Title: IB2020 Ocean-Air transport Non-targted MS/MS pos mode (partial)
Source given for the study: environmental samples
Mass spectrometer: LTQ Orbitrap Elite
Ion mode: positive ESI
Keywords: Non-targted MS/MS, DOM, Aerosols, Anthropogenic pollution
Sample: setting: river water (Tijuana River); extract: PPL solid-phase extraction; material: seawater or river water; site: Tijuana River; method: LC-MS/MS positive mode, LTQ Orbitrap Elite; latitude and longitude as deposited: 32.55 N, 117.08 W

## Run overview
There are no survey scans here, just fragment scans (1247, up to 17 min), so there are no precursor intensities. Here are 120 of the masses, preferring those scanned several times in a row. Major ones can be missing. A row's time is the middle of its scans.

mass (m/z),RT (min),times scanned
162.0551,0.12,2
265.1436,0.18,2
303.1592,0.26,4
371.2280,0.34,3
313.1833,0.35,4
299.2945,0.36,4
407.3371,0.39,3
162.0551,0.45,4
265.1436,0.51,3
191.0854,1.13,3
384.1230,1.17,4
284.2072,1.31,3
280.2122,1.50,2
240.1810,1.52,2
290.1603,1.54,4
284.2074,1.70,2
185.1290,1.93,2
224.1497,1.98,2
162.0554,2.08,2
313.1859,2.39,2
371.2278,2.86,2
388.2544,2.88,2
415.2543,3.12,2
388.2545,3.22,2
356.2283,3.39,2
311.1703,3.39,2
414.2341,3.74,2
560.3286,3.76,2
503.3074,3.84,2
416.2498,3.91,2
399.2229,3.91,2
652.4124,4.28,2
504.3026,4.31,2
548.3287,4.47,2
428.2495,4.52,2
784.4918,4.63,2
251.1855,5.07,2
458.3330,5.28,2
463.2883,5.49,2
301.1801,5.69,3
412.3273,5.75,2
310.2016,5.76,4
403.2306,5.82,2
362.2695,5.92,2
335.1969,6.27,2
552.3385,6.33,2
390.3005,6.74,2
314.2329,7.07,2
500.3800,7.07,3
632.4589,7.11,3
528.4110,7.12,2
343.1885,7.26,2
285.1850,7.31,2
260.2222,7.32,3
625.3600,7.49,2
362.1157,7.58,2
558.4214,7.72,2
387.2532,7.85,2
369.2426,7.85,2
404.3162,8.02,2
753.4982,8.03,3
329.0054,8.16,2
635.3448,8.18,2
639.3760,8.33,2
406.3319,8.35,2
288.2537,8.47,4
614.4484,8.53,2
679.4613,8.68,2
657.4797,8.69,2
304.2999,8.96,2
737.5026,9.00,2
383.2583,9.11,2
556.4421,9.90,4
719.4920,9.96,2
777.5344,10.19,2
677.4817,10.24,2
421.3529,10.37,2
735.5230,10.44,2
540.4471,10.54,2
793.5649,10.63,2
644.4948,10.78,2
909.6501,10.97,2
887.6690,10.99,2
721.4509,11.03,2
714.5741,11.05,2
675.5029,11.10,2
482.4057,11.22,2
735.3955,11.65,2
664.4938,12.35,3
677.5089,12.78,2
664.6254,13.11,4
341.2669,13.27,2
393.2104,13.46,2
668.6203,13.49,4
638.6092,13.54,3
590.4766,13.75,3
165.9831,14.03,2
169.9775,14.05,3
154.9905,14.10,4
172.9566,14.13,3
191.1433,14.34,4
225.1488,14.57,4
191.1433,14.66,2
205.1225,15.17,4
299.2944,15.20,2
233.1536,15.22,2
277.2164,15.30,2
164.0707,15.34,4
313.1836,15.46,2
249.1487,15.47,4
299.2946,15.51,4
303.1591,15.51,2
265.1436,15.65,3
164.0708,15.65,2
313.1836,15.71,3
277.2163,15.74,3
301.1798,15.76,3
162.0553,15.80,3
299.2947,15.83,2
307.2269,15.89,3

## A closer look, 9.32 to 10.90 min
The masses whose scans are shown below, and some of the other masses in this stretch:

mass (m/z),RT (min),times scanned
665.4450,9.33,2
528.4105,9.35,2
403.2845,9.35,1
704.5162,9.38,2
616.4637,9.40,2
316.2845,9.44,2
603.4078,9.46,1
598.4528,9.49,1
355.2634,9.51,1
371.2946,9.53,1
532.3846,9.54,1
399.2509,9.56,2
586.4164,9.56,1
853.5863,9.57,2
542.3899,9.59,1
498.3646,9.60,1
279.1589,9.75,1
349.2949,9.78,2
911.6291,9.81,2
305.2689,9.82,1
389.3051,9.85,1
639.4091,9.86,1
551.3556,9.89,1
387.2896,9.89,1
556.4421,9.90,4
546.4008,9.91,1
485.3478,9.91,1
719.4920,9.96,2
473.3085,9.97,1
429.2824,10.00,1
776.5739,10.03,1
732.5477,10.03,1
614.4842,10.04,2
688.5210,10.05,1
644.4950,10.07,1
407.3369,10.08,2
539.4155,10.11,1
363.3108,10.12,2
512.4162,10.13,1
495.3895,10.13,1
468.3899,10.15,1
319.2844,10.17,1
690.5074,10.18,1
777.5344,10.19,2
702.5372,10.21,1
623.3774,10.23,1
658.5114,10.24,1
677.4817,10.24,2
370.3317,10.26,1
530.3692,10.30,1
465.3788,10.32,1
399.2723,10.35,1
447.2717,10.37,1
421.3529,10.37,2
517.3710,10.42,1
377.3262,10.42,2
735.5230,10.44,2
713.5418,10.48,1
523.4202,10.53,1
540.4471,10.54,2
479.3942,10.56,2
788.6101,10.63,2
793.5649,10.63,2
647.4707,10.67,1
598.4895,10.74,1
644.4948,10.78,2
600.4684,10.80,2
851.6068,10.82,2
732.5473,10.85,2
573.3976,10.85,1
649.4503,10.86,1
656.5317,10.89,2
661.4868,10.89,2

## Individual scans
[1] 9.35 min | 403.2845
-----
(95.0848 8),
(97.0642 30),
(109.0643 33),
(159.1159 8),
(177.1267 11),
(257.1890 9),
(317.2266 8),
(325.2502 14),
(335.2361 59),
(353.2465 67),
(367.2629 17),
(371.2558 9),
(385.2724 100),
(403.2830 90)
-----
Ion formula C25H39O4+; adduct and structure open. Likely class: Steroids and steroid derivatives.
Peaks: m/z 403.2830 C25H39O4+ (precursor) | m/z 385.2724 C25H37O3+ (H2O lost) | m/z 371.2558 C24H35O3+ (CH4O lost) | m/z 367.2629 C25H35O2+ (2 H2O lost) | m/z 353.2465 C24H33O2+ | m/z 335.2361 C24H31O+ | m/z 257.1890 C18H25O+ (C7H14O3 lost) | m/z 177.1267 C12H17O+ | m/z 159.1159 C12H15+ | m/z 109.0643 C7H9O+ | m/z 97.0642 C6H9O+ | m/z 95.0848 C7H11+

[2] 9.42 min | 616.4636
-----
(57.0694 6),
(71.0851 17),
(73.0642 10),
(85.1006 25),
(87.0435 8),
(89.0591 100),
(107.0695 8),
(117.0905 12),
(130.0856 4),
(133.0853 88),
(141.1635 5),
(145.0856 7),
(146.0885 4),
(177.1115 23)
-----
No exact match. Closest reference: Polidocanol, CCCCCCCCCCCCOCCOCCOCCOCCOCCOCCOCCOCCOCCO ([M+NH4]+ 600.4681), shifted by +15.9949 (+O). Ion C30H66NO11+, neutral C30H62O11. Most simply an extra oxygen (hydroxylated or oxidized form), position undetermined. The formula is firmer than the structure.
Peaks: m/z 177.1115 C8H17O4+ | m/z 133.0853 C6H13O3+ | m/z 117.0905 C6H13O2+ | m/z 107.0695 C4H11O3+ | m/z 89.0591 C4H9O2+ | m/z 87.0435 C4H7O2+ | m/z 85.1006 C6H13+ | m/z 73.0642 C4H9O+ | m/z 71.0851 C5H11+ | m/z 57.0694 C4H9+

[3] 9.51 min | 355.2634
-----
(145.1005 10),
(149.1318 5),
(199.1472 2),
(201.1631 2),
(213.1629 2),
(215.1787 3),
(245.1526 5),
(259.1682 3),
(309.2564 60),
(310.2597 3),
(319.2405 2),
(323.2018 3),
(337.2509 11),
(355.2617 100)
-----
Ion formula C24H35O2+; adduct and structure open.
Peaks: m/z 355.2617 C24H35O2+ (precursor) | m/z 337.2509 C24H33O+ (H2O lost) | m/z 309.2564 C23H33+ (CH2O2 lost) | m/z 259.1682 C17H23O2+ (C7H12 lost) | m/z 245.1526 C16H21O2+ (C8H14 lost) | m/z 215.1787 C16H23+ (C8H12O2 lost) | m/z 213.1629 C16H21+ (C8H14O2 lost) | m/z 149.1318 C11H17+ | m/z 145.1005 C11H13+

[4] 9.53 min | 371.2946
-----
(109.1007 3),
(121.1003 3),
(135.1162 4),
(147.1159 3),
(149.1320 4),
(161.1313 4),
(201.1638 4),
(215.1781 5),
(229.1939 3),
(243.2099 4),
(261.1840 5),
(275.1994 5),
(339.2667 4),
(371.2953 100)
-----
Ion formula C25H39O2+; adduct and structure open. Likely class: Steroids and steroid derivatives.
Peaks: m/z 371.2953 C25H39O2+ (precursor) | m/z 339.2667 C24H35O+ (CH4O lost) | m/z 275.1994 C18H27O2+ (C7H12 lost) | m/z 261.1840 C17H25O2+ (C8H14 lost) | m/z 243.2099 C18H27+ (C7H12O2 lost) | m/z 229.1939 C17H25+ (C8H14O2 lost) | m/z 215.1781 C16H23+ (C9H16O2 lost) | m/z 201.1638 C15H21+ (C10H18O2 lost) | m/z 161.1313 C12H17+ | m/z 149.1320 C11H17+ | m/z 147.1159 C11H15+ | m/z 135.1162 C10H15+ | m/z 121.1003 C9H13+ | m/z 109.1007 C8H13+

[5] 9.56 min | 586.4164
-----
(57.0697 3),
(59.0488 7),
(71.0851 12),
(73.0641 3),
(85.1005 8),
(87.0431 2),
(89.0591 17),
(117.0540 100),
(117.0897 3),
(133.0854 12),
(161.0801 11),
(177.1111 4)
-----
Ion C28H60NO11+, likely [M+NH4]+ of C28H56O11; structure open. Likely class: Carboxylic acids and derivatives.
Possible structures for C28H56O11 [M+NH4]+ (probability): CCCCCCCCCOCCOCCOCCOCCOCCOCCOCCOCCOCC(=O)OC (in silico), p=0.22 | not listed, p=0.78
Peaks: m/z 161.0801 C7H13O4+ | m/z 133.0854 C6H13O3+ | m/z 117.0540 C5H9O3+ | m/z 89.0591 C4H9O2+ | m/z 85.1005 C6H13+ | m/z 71.0851 C5H11+ | m/z 59.0488 C3H7O+

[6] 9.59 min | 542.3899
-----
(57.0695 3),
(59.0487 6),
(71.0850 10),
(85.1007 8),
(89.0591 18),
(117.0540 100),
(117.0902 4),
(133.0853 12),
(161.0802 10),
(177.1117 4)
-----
Ion C26H56NO10+, likely [M+NH4]+ of C26H52O10; structure open. Likely class: Carboxylic acids and derivatives.
Possible structures for C26H52O10 [M+NH4]+ (probability): CCCCCCCCCOCCOCCOCCOCCOCCOCCOCCOCC(=O)OC (in silico), p=0.22 | not listed, p=0.78
Peaks: m/z 177.1117 C8H17O4+ | m/z 161.0802 C7H13O4+ | m/z 133.0853 C6H13O3+ | m/z 117.0540 C5H9O3+ | m/z 89.0591 C4H9O2+ | m/z 85.1007 C6H13+ | m/z 71.0850 C5H11+ | m/z 59.0487 C3H7O+

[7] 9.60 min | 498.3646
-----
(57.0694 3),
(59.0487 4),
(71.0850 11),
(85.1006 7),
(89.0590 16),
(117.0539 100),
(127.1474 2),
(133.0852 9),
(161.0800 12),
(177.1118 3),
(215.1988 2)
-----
Ion C24H52NO9+, likely [M+NH4]+ of C24H48O9; structure open. Likely class: Carboxylic acids and derivatives.
Possible structures for C24H48O9 [M+NH4]+ (probability): CCCCCCCCCOCCOCCOCCOCCOCCOCCOCC(=O)OC (in silico), p=0.22 | not listed, p=0.78
Peaks: m/z 161.0800 C7H13O4+ | m/z 133.0852 C6H13O3+ | m/z 117.0539 C5H9O3+ | m/z 89.0590 C4H9O2+ | m/z 85.1006 C6H13+ | m/z 71.0850 C5H11+

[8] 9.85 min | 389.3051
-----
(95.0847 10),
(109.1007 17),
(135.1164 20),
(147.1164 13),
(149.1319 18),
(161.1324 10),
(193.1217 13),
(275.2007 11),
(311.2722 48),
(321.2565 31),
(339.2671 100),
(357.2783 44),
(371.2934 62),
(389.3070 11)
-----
Ion formula C25H41O3+; adduct and structure open. Likely class: Steroids and steroid derivatives.
Peaks: m/z 389.3070 C25H41O3+ (precursor) | m/z 371.2934 C25H39O2+ (H2O lost) | m/z 357.2783 C24H37O2+ (CH4O lost) | m/z 339.2671 C24H35O+ | m/z 321.2565 C24H33+ | m/z 311.2722 C23H35+ (C2H6O3 lost) | m/z 193.1217 C12H17O2+ (C13H24O lost) | m/z 161.1324 C12H17+ | m/z 149.1319 C11H17+ | m/z 147.1164 C11H15+ | m/z 135.1164 C10H15+ | m/z 109.1007 C8H13+ | m/z 95.0847 C7H11+

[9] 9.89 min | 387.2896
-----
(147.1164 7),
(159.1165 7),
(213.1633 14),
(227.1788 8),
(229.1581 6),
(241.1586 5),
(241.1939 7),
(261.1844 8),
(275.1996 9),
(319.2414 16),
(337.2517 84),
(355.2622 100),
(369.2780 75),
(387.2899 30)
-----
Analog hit: 12-Ketolithocholic acid | CC(CCC(=O)O)C1CCC2C3CCC4CC(O)CCC4(C)C3CC(=O)C12C | [M+H-H2O]+ | delta +14.0157 | +CH2. That gives C25H39O3+. The scaffold is a hypothesis.
Peaks: m/z 387.2899 C25H39O3+ (precursor) | m/z 369.2780 C25H37O2+ (H2O lost) | m/z 355.2622 C24H35O2+ (CH4O lost) | m/z 337.2517 C24H33O+ | m/z 319.2414 C24H31+ | m/z 275.1996 C18H27O2+ (C7H12O lost) | m/z 261.1844 C17H25O2+ (C8H14O lost) | m/z 241.1939 C18H25+ (C7H14O3 lost) | m/z 229.1581 C16H21O+ (C9H18O2 lost) | m/z 227.1788 C17H23+ (C8H16O3 lost) | m/z 213.1633 C16H21+ (C9H18O3 lost) | m/z 159.1165 C12H15+ | m/z 147.1164 C11H15+

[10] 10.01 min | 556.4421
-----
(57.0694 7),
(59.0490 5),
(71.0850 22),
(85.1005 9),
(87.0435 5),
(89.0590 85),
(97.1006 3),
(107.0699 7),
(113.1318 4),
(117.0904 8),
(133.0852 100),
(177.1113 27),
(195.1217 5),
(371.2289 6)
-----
Tentatively Octaethylene glycol monododecyl ether, CCCCCCCCCCCCOCCOCCOCCOCCOCCOCCOCCOCCO or a related isomer (C28H58O9, [M+NH4]+). Likely class: Organooxygen compounds.
Peaks: m/z 195.1217 C8H19O5+ | m/z 177.1113 C8H17O4+ | m/z 133.0852 C6H13O3+ | m/z 117.0904 C6H13O2+ | m/z 107.0699 C4H11O3+ | m/z 89.0590 C4H9O2+ | m/z 87.0435 C4H7O2+ | m/z 85.1005 C6H13+ | m/z 71.0850 C5H11+ | m/z 59.0490 C3H7O+ | m/z 57.0694 C4H9+

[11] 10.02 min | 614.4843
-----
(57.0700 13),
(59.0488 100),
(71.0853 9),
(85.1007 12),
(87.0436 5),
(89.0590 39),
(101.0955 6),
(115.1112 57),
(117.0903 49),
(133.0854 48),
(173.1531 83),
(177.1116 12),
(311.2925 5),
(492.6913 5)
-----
Ion C31H68NO10+, likely [M+NH4]+ of C31H64O10; structure open. Likely class: Organooxygen compounds.
Peaks: m/z 311.2925 C20H39O2+ | m/z 177.1116 C8H17O4+ | m/z 173.1531 C10H21O2+ | m/z 133.0854 C6H13O3+ | m/z 117.0903 C6H13O2+ | m/z 115.1112 C7H15O+ | m/z 101.0955 C6H13O+ | m/z 89.0590 C4H9O2+ | m/z 87.0436 C4H7O2+ | m/z 85.1007 C6H13+ | m/z 71.0853 C5H11+ | m/z 59.0488 C3H7O+ | m/z 57.0700 C4H9+

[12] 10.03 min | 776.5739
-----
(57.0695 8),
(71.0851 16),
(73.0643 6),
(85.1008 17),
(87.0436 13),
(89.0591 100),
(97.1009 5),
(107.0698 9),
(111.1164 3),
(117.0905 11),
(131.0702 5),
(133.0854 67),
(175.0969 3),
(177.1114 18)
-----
Ion formula probably C38H82NO14+. Likely class: Organooxygen compounds.
Possible structures for C38H78O14 [M+NH4]+ (probability): CCCCCCCCCCCCOCCOCCOCCOCCOCCOCCOCCOCCOCCOCCOCCOCCOCCO, p=0.42 | not listed, p=0.58
Peaks: m/z 177.1114 C8H17O4+ | m/z 133.0854 C6H13O3+ | m/z 131.0702 C6H11O3+ | m/z 117.0905 C6H13O2+ | m/z 107.0698 C4H11O3+ | m/z 97.1009 C7H13+ | m/z 89.0591 C4H9O2+ | m/z 87.0436 C4H7O2+ | m/z 85.1008 C6H13+ | m/z 73.0643 C4H9O+ | m/z 71.0851 C5H11+ | m/z 57.0695 C4H9+

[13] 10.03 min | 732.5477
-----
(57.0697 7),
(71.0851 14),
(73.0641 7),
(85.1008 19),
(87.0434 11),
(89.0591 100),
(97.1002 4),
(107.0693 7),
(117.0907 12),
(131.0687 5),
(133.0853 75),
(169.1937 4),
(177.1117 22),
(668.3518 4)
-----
Tentatively CCCCCCCCCCCCOCCOCCOCCOCCOCCOCCOCCOCCOCCOCCOCCOCCO or a related isomer (C36H74O13, [M+NH4]+). Likely class: Organooxygen compounds.
Possible structures for C36H74O13 [M+NH4]+ (probability): CCCCCCCCCCCCOCCOCCOCCOCCOCCOCCOCCOCCOCCOCCOCCOCCO, p=0.40 | not listed, p=0.60
Peaks: m/z 177.1117 C8H17O4+ | m/z 169.1937 C12H25+ | m/z 133.0853 C6H13O3+ | m/z 117.0907 C6H13O2+ | m/z 107.0693 C4H11O3+ | m/z 89.0591 C4H9O2+ | m/z 87.0434 C4H7O2+ | m/z 85.1008 C6H13+ | m/z 73.0641 C4H9O+ | m/z 71.0851 C5H11+ | m/z 57.0697 C4H9+

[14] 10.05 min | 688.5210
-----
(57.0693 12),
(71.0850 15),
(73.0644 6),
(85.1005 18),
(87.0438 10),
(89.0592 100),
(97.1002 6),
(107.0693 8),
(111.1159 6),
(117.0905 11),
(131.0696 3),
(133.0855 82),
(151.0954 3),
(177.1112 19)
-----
Tentatively CCCCCCCCCCCCOCCOCCOCCOCCOCCOCCOCCOCCOCCOCCOCCO or a related isomer (C34H70O12, [M+NH4]+). Likely class: Organooxygen compounds.
Peaks: m/z 177.1112 C8H17O4+ | m/z 133.0855 C6H13O3+ | m/z 117.0905 C6H13O2+ | m/z 111.1159 C8H15+ | m/z 107.0693 C4H11O3+ | m/z 97.1002 C7H13+ | m/z 89.0592 C4H9O2+ | m/z 87.0438 C4H7O2+ | m/z 85.1005 C6H13+ | m/z 73.0644 C4H9O+ | m/z 71.0850 C5H11+ | m/z 57.0693 C4H9+

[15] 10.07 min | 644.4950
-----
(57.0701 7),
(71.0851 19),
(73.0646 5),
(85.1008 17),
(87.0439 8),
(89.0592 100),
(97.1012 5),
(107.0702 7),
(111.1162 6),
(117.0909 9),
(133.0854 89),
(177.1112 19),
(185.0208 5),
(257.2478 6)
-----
Tentatively CCCCCCCCCCCCOCCOCCOCCOCCOCCOCCOCCOCCOCCOCCO or a related isomer (C32H66O11, [M+NH4]+). Likely class: Organooxygen compounds.
Peaks: m/z 177.1112 C8H17O4+ | m/z 133.0854 C6H13O3+ | m/z 117.0909 C6H13O2+ | m/z 111.1162 C8H15+ | m/z 107.0702 C4H11O3+ | m/z 97.1012 C7H13+ | m/z 89.0592 C4H9O2+ | m/z 87.0439 C4H7O2+ | m/z 85.1008 C6H13+ | m/z 73.0646 C4H9O+ | m/z 71.0851 C5H11+ | m/z 57.0701 C4H9+

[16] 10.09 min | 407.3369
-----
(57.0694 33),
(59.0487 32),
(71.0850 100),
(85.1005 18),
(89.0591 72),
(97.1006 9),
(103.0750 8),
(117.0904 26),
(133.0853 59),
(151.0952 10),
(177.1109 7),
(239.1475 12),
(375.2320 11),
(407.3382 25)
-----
Ion C22H47O6+, likely [M+H]+ of C22H46O6; structure open. Likely class: Organooxygen compounds.
Possible structures for C22H46O6 [M+H]+ (probability): Laureth-5, CCCCCCCCCCCCOCCOCCOCCOCCOCCO, p=0.14 | CCCCCCCCC(C)CCOCCOCCOCCOCCOCCO, p=0.04 | not listed, p=0.82
Peaks: m/z 407.3382 C22H47O6+ (precursor) | m/z 239.1475 C10H23O6+ (C12H24 lost) | m/z 151.0952 C6H15O4+ | m/z 117.0904 C6H13O2+ | m/z 103.0750 C5H11O2+ | m/z 97.1006 C7H13+ | m/z 85.1005 C6H13+ | m/z 71.0850 C5H11+ | m/z 59.0487 C3H7O+ | m/z 57.0694 C4H9+

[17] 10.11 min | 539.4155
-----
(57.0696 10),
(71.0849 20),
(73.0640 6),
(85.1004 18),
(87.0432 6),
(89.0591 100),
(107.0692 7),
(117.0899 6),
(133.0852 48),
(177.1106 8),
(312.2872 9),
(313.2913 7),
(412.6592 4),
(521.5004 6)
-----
Tentatively Octaethylene glycol monododecyl ether, CCCCCCCCCCCCOCCOCCOCCOCCOCCOCCOCCOCCO or a related isomer (C28H58O9, [M+H]+). Likely class: Organooxygen compounds.
Peaks: m/z 177.1106 C8H17O4+ | m/z 133.0852 C6H13O3+ | m/z 117.0899 C6H13O2+ | m/z 107.0692 C4H11O3+ | m/z 89.0591 C4H9O2+ | m/z 87.0432 C4H7O2+ | m/z 85.1004 C6H13+ | m/z 73.0640 C4H9O+ | m/z 71.0849 C5H11+ | m/z 57.0696 C4H9+

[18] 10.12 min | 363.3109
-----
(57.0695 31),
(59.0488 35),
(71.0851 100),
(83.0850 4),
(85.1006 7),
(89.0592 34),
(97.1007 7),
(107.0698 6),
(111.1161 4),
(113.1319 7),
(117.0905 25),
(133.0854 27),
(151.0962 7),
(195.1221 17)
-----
Ion C20H43O5+, likely [M+H]+ of C20H42O5; structure open. Likely class: Organooxygen compounds.
Possible structures for C20H42O5 [M+H]+ (probability): CCCCC(CC)COCC(C)OCC(C)OCC(C)OCC(C)O, p=0.17 | CCCCCCCCOCC(C)OCC(C)OCC(C)OCC(C)O, p=0.14 | 3,6,9,12-Tetraoxatetracosan-1-ol, CCCCCCCCCCCCOCCOCCOCCOCCO, p=0.07 | 2-[2-[2-(2-octoxypropoxy)propoxy]propoxy]propan-1-ol, CCCCCCCCOC(C)COC(C)COC(C)COC(C)CO, p=0.04 | CCCCC(CC)COC(C)COC(C)COC(C)COC(C)CO, p=0.03 | not listed, p=0.55
Peaks: m/z 195.1221 C8H19O5+ (C12H24 lost) | m/z 151.0962 C6H15O4+ | m/z 117.0905 C6H13O2+ | m/z 113.1319 C8H17+ | m/z 111.1161 C8H15+ | m/z 107.0698 C4H11O3+ | m/z 97.1007 C7H13+ | m/z 85.1006 C6H13+ | m/z 83.0850 C6H11+ | m/z 71.0851 C5H11+ | m/z 59.0488 C3H7O+ | m/z 57.0695 C4H9+

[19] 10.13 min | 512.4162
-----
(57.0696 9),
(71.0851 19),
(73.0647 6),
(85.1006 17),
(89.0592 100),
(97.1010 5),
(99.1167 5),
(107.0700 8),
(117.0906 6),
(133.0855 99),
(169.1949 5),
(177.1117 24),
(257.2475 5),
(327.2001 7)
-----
Tentatively Dodecylheptaglycol, CCCCCCCCCCCCOCCOCCOCCOCCOCCOCCOCCO or a related isomer (C26H54O8, [M+NH4]+). Likely class: Organooxygen compounds.
Peaks: m/z 327.2001 C14H31O8+ (C12H27N lost) | m/z 257.2475 C16H33O2+ | m/z 177.1117 C8H17O4+ | m/z 169.1949 C12H25+ | m/z 133.0855 C6H13O3+ | m/z 117.0906 C6H13O2+ | m/z 107.0700 C4H11O3+ | m/z 99.1167 C7H15+ | m/z 97.1010 C7H13+ | m/z 89.0592 C4H9O2+ | m/z 85.1006 C6H13+ | m/z 73.0647 C4H9O+ | m/z 71.0851 C5H11+ | m/z 57.0696 C4H9+

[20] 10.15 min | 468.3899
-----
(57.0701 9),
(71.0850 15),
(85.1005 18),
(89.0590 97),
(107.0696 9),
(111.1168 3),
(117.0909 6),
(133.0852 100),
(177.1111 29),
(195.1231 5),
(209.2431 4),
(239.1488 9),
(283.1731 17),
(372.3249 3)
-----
Tentatively Hexaethylene glycol monododecyl ether, CCCCCCCCCCCCOCCOCCOCCOCCOCCOCCO or a related isomer (C24H50O7, [M+NH4]+). Likely class: Organooxygen compounds.
Peaks: m/z 283.1731 C12H27O7+ (C12H27N lost) | m/z 239.1488 C10H23O6+ | m/z 117.0909 C6H13O2+ | m/z 107.0696 C4H11O3+ | m/z 85.1005 C6H13+ | m/z 71.0850 C5H11+ | m/z 57.0701 C4H9+

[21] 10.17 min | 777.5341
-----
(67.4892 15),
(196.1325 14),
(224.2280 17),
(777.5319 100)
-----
Ion formula probably C39H78NaO13+. This ion alone may not settle the call.

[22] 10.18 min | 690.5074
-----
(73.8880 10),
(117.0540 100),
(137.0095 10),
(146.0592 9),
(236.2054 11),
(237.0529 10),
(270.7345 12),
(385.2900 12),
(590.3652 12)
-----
Ion formula probably C37H73NO8P+. Likely class: Glycerophospholipids.
Possible structures for C37H72NO8P [M+H]+ (probability): CCCCCCCCC=CCCCCCCCCOCC(COP(=O)(O)OCCNC(=O)CCCCCCCCCCC)OC(C)=O, p=0.14 | CCCCCCC=CCCCCCCCCCCOCC(COP(=O)(O)OCCNC(=O)CCCCCCCCCCC)OC(C)=O, p=0.06 | CCCCC=CCCCCCCCCCCCCOCC(COP(=O)(O)OCCNC(=O)CCCCCCCCCCC)OC(C)=O, p=0.06 | CCCCCCCCC=CCCCCCCCCCCOCC(COP(=O)(O)OCCNC(=O)CCCCCCCCC)OC(C)=O, p=0.03 | CCCCCCCCC=CCCCCCCCCCCCCOCC(COP(=O)(O)OCCNC(=O)CCCCCCC)OC(C)=O, p=0.03 | not listed, p=0.68
Peaks: m/z 117.0540 C5H9O3+

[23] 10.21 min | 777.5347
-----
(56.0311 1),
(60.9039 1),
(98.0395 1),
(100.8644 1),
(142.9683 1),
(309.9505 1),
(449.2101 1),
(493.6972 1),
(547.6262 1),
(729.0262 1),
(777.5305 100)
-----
Ion formula probably C39H78NaO13+. This ion alone may not settle the call.

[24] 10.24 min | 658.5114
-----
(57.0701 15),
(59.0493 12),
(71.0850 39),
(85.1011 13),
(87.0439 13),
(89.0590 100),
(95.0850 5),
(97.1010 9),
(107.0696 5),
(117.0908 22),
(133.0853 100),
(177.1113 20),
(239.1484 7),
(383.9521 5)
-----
Tentatively C13-Alcohol-10-ethoxylate, CCCCCCCCCCCCCOCCOCCOCCOCCOCCOCCOCCOCCOCCOCCO or a related isomer (C33H68O11, [M+NH4]+). Likely class: Organooxygen compounds.
Possible structures for C33H68O11 [M+NH4]+ (probability): C13-Alcohol-10-ethoxylate, CCCCCCCCCCCCCOCCOCCOCCOCCOCCOCCOCCOCCOCCOCCO, p=0.24 | CC(C)CCCCCCCCCCOCCOCCOCCOCCOCCOCCOCCOCCOCCOCCO, p=0.04 | not listed, p=0.72
Peaks: m/z 239.1484 C10H23O6+ | m/z 177.1113 C8H17O4+ | m/z 133.0853 C6H13O3+ | m/z 117.0908 C6H13O2+ | m/z 107.0696 C4H11O3+ | m/z 97.1010 C7H13+ | m/z 95.0850 C7H11+ | m/z 89.0590 C4H9O2+ | m/z 87.0439 C4H7O2+ | m/z 85.1011 C6H13+ | m/z 71.0850 C5H11+ | m/z 59.0493 C3H7O+ | m/z 57.0701 C4H9+

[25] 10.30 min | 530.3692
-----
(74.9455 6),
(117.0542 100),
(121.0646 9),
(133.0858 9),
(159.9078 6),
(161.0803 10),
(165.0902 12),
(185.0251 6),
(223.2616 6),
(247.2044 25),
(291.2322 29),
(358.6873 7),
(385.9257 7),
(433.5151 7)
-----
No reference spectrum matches. Candidate ion formulas, none certain: C28H52NO8+, score 0.60. Assuming C28H52NO8+: assigned ions: 247.2044 C17H27O+, 165.0902 C10H13O2+, 161.0803 C7H13O4+, 121.0646 C8H9O+, 117.0542 C5H9O3+.

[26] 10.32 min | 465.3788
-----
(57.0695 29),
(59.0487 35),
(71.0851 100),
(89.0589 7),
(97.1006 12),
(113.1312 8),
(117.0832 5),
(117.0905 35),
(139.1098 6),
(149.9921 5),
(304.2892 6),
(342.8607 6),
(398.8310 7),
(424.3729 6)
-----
Ion C25H53O7+, likely [M+H]+ of C25H52O7; structure open. Likely class: Organooxygen compounds.
Peaks: m/z 117.0905 C6H13O2+ | m/z 113.1312 C8H17+ | m/z 97.1006 C7H13+ | m/z 71.0851 C5H11+ | m/z 59.0487 C3H7O+ | m/z 57.0695 C4H9+

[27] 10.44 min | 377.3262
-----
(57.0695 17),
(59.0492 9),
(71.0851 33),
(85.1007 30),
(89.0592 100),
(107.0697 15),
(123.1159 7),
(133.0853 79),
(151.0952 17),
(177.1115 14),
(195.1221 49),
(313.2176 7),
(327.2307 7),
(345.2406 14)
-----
Tentatively 2-[2-[2-(2-tridecoxyethoxy)ethoxy]ethoxy]ethanol, CCCCCCCCCCCCCOCCOCCOCCOCCO or a related isomer (C21H44O5, [M+H]+). Likely class: Organooxygen compounds.
Peaks: m/z 195.1221 C8H19O5+ (C13H26 lost) | m/z 151.0952 C6H15O4+ | m/z 123.1159 C9H15+ | m/z 107.0697 C4H11O3+ | m/z 85.1007 C6H13+ | m/z 71.0851 C5H11+ | m/z 59.0492 C3H7O+ | m/z 57.0695 C4H9+

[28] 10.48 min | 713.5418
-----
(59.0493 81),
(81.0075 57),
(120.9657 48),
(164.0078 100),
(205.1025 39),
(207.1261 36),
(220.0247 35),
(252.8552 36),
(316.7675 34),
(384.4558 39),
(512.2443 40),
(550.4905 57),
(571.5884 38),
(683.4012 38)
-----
Ion formula probably C37H77O12+. This scan alone may not settle the call.

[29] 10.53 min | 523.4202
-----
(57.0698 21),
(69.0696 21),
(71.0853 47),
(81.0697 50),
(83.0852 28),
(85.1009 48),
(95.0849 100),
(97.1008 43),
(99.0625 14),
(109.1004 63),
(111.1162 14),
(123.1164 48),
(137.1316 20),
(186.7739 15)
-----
Ion C28H59O8+, likely [M+H]+ of C28H58O8; structure open. Likely class: Organooxygen compounds. This scan alone may not settle the call.
Peaks: m/z 137.1316 C10H17+ | m/z 123.1164 C9H15+ | m/z 111.1162 C8H15+ | m/z 109.1004 C8H13+ | m/z 97.1008 C7H13+ | m/z 95.0849 C7H11+ | m/z 85.1009 C6H13+ | m/z 83.0852 C6H11+ | m/z 81.0697 C6H9+ | m/z 71.0853 C5H11+ | m/z 69.0696 C5H9+ | m/z 57.0698 C4H9+

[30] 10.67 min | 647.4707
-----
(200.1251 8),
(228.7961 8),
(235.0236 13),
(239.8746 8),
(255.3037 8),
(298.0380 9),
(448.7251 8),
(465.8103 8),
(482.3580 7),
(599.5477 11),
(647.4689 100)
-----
Ion formula C33H68NaO10+; adduct and structure open. This ion alone may not settle the call.

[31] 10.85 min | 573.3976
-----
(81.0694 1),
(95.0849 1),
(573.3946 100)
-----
Ion C29H58NaO9+, likely [M+Na]+ of C29H58O9; structure open. This ion alone may not settle the call.
Peaks: m/z 573.3946 C29H58NaO9+ (precursor) | m/z 95.0849 C7H11+ | m/z 81.0694 C6H9+

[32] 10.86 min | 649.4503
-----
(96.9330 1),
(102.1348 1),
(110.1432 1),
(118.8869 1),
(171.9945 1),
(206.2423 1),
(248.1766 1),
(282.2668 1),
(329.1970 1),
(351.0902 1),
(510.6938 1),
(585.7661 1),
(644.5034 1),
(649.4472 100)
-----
Ion formula probably C32H66NaO11+. This ion alone may not settle the call.

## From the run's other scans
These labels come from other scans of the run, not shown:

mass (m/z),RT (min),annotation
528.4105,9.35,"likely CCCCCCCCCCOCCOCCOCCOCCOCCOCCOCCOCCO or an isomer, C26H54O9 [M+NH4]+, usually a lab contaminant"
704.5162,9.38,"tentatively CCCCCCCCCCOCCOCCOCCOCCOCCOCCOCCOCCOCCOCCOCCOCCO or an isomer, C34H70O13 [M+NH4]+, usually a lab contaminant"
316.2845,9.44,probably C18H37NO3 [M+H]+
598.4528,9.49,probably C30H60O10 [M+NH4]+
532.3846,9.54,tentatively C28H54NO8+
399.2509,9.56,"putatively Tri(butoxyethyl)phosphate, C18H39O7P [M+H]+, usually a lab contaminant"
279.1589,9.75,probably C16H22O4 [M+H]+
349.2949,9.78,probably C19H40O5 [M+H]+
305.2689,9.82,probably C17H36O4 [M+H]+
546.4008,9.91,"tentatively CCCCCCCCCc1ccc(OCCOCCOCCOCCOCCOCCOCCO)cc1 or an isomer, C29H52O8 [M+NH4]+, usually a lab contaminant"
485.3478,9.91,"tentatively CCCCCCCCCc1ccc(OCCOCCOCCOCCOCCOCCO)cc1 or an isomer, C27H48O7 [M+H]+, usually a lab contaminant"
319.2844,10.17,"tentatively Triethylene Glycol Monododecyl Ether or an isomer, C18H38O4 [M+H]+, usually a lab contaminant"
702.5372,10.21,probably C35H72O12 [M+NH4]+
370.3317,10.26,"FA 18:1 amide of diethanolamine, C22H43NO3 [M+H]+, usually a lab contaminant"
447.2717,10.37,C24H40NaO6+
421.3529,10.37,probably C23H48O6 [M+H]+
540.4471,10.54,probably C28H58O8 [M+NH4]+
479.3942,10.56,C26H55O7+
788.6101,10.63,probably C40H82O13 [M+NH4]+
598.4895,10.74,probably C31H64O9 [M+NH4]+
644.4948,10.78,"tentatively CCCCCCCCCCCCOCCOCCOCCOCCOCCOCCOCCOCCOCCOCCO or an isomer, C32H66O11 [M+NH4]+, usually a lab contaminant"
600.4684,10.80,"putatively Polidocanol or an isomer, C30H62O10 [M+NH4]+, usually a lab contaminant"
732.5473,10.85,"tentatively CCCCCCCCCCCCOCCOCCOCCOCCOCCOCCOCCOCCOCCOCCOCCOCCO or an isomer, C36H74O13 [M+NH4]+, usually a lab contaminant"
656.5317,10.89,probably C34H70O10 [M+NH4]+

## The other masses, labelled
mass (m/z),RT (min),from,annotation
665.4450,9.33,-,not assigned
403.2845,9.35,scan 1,C25H39O4+
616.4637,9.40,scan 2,"probably C30H62O11 [M+NH4]+, in a PEG-type series, so probably a contaminant"
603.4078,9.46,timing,probably [M+Na]+ of the molecule that gives 598.4528 (C30H60O10)
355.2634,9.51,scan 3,C24H35O2+
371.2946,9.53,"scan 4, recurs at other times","C25H39O2+ (perhaps background, or a peak's tail)"
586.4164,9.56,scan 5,probably C28H56O11 [M+NH4]+
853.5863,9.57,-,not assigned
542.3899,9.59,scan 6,probably C26H52O10 [M+NH4]+
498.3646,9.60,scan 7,probably C24H48O9 [M+NH4]+
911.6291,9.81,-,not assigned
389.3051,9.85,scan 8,C25H41O3+
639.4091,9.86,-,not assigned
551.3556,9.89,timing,"probably [M+Na]+ of the molecule that gives 546.4008 (tentatively CCCCCCCCCc1ccc(OCCOCCOCCOCCOCCOCCOCCO)cc1 or an isomer), usually a lab contaminant"
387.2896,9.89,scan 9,C25H39O3+
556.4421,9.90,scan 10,"tentatively Octaethylene glycol monododecyl ether or an isomer, C28H58O9 [M+NH4]+, usually a lab contaminant"
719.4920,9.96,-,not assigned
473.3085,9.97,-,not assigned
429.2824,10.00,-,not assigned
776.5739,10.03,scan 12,"tentatively C38H82NO14+, in a PEG-type series, so probably a contaminant"
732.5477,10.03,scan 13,"tentatively CCCCCCCCCCCCOCCOCCOCCOCCOCCOCCOCCOCCOCCOCCOCCOCCO or an isomer, C36H74O13 [M+NH4]+, usually a lab contaminant"
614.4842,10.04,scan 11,probably C31H64O10 [M+NH4]+
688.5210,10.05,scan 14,"tentatively CCCCCCCCCCCCOCCOCCOCCOCCOCCOCCOCCOCCOCCOCCOCCO or an isomer, C34H70O12 [M+NH4]+, usually a lab contaminant"
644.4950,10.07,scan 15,"tentatively CCCCCCCCCCCCOCCOCCOCCOCCOCCOCCOCCOCCOCCOCCO or an isomer, C32H66O11 [M+NH4]+, usually a lab contaminant"
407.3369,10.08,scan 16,probably C22H46O6 [M+H]+
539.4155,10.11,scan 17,"tentatively Octaethylene glycol monododecyl ether or an isomer, C28H58O9 [M+H]+, usually a lab contaminant"
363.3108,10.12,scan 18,probably C20H42O5 [M+H]+
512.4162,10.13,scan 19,"tentatively Dodecylheptaglycol or an isomer, C26H54O8 [M+NH4]+, usually a lab contaminant"
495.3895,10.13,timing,"probably [M+H]+ of the molecule that gives 512.4162 (tentatively Dodecylheptaglycol or an isomer), usually a lab contaminant"
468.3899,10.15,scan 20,"tentatively Hexaethylene glycol monododecyl ether or an isomer, C24H50O7 [M+NH4]+, usually a lab contaminant"
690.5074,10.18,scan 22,tentatively C37H73NO8P+
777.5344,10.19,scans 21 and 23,tentatively C39H78NaO13+
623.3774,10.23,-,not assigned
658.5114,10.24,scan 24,"tentatively C13-Alcohol-10-ethoxylate or an isomer, C33H68O11 [M+NH4]+, usually a lab contaminant"
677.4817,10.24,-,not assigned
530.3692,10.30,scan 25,not assigned
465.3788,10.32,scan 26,probably C25H52O7 [M+H]+
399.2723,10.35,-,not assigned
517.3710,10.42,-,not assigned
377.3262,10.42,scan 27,"tentatively 2-[2-[2-(2-tridecoxyethoxy)ethoxy]ethoxy]ethanol or an isomer, C21H44O5 [M+H]+, usually a lab contaminant"
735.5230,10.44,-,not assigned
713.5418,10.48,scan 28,tentatively C37H77O12+
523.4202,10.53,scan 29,probably C28H58O8 [M+H]+
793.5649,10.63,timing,probably [M+Na]+ of the molecule that gives 788.6101 (C40H82O13)
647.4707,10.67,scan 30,probably C33H68NaO10+
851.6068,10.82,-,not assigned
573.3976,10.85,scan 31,probably C29H58O9 [M+Na]+
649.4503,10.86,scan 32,tentatively C32H66NaO11+
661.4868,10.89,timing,probably [M+Na]+ of the molecule that gives 656.5317 (C34H70O10)

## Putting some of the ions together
- At 9.49 min, 2 masses probably come from one molecule, C30H60O10: 598.4528 [M+NH4]+ and 603.4078 [M+Na]+.
- At 9.91 min, 2 masses probably come from one molecule, tentatively CCCCCCCCCc1ccc(OCCOCCOCCOCCOCCOCCOCCO)cc1 or an isomer (C29H52O8), usually a lab contaminant: 546.4008 [M+NH4]+ and 551.3556 [M+Na]+.
- At 10.13 min, 2 masses probably come from one molecule, tentatively Dodecylheptaglycol or an isomer (C26H54O8), usually a lab contaminant: 512.4162 [M+NH4]+ and 495.3895 [M+H]+.
- At 10.63 min, 2 masses probably come from one molecule, C40H82O13: 788.6101 [M+NH4]+ and 793.5649 [M+Na]+.
- At 10.89 min, 2 masses probably come from one molecule, C34H70O10: 656.5317 [M+NH4]+ and 661.4868 [M+Na]+.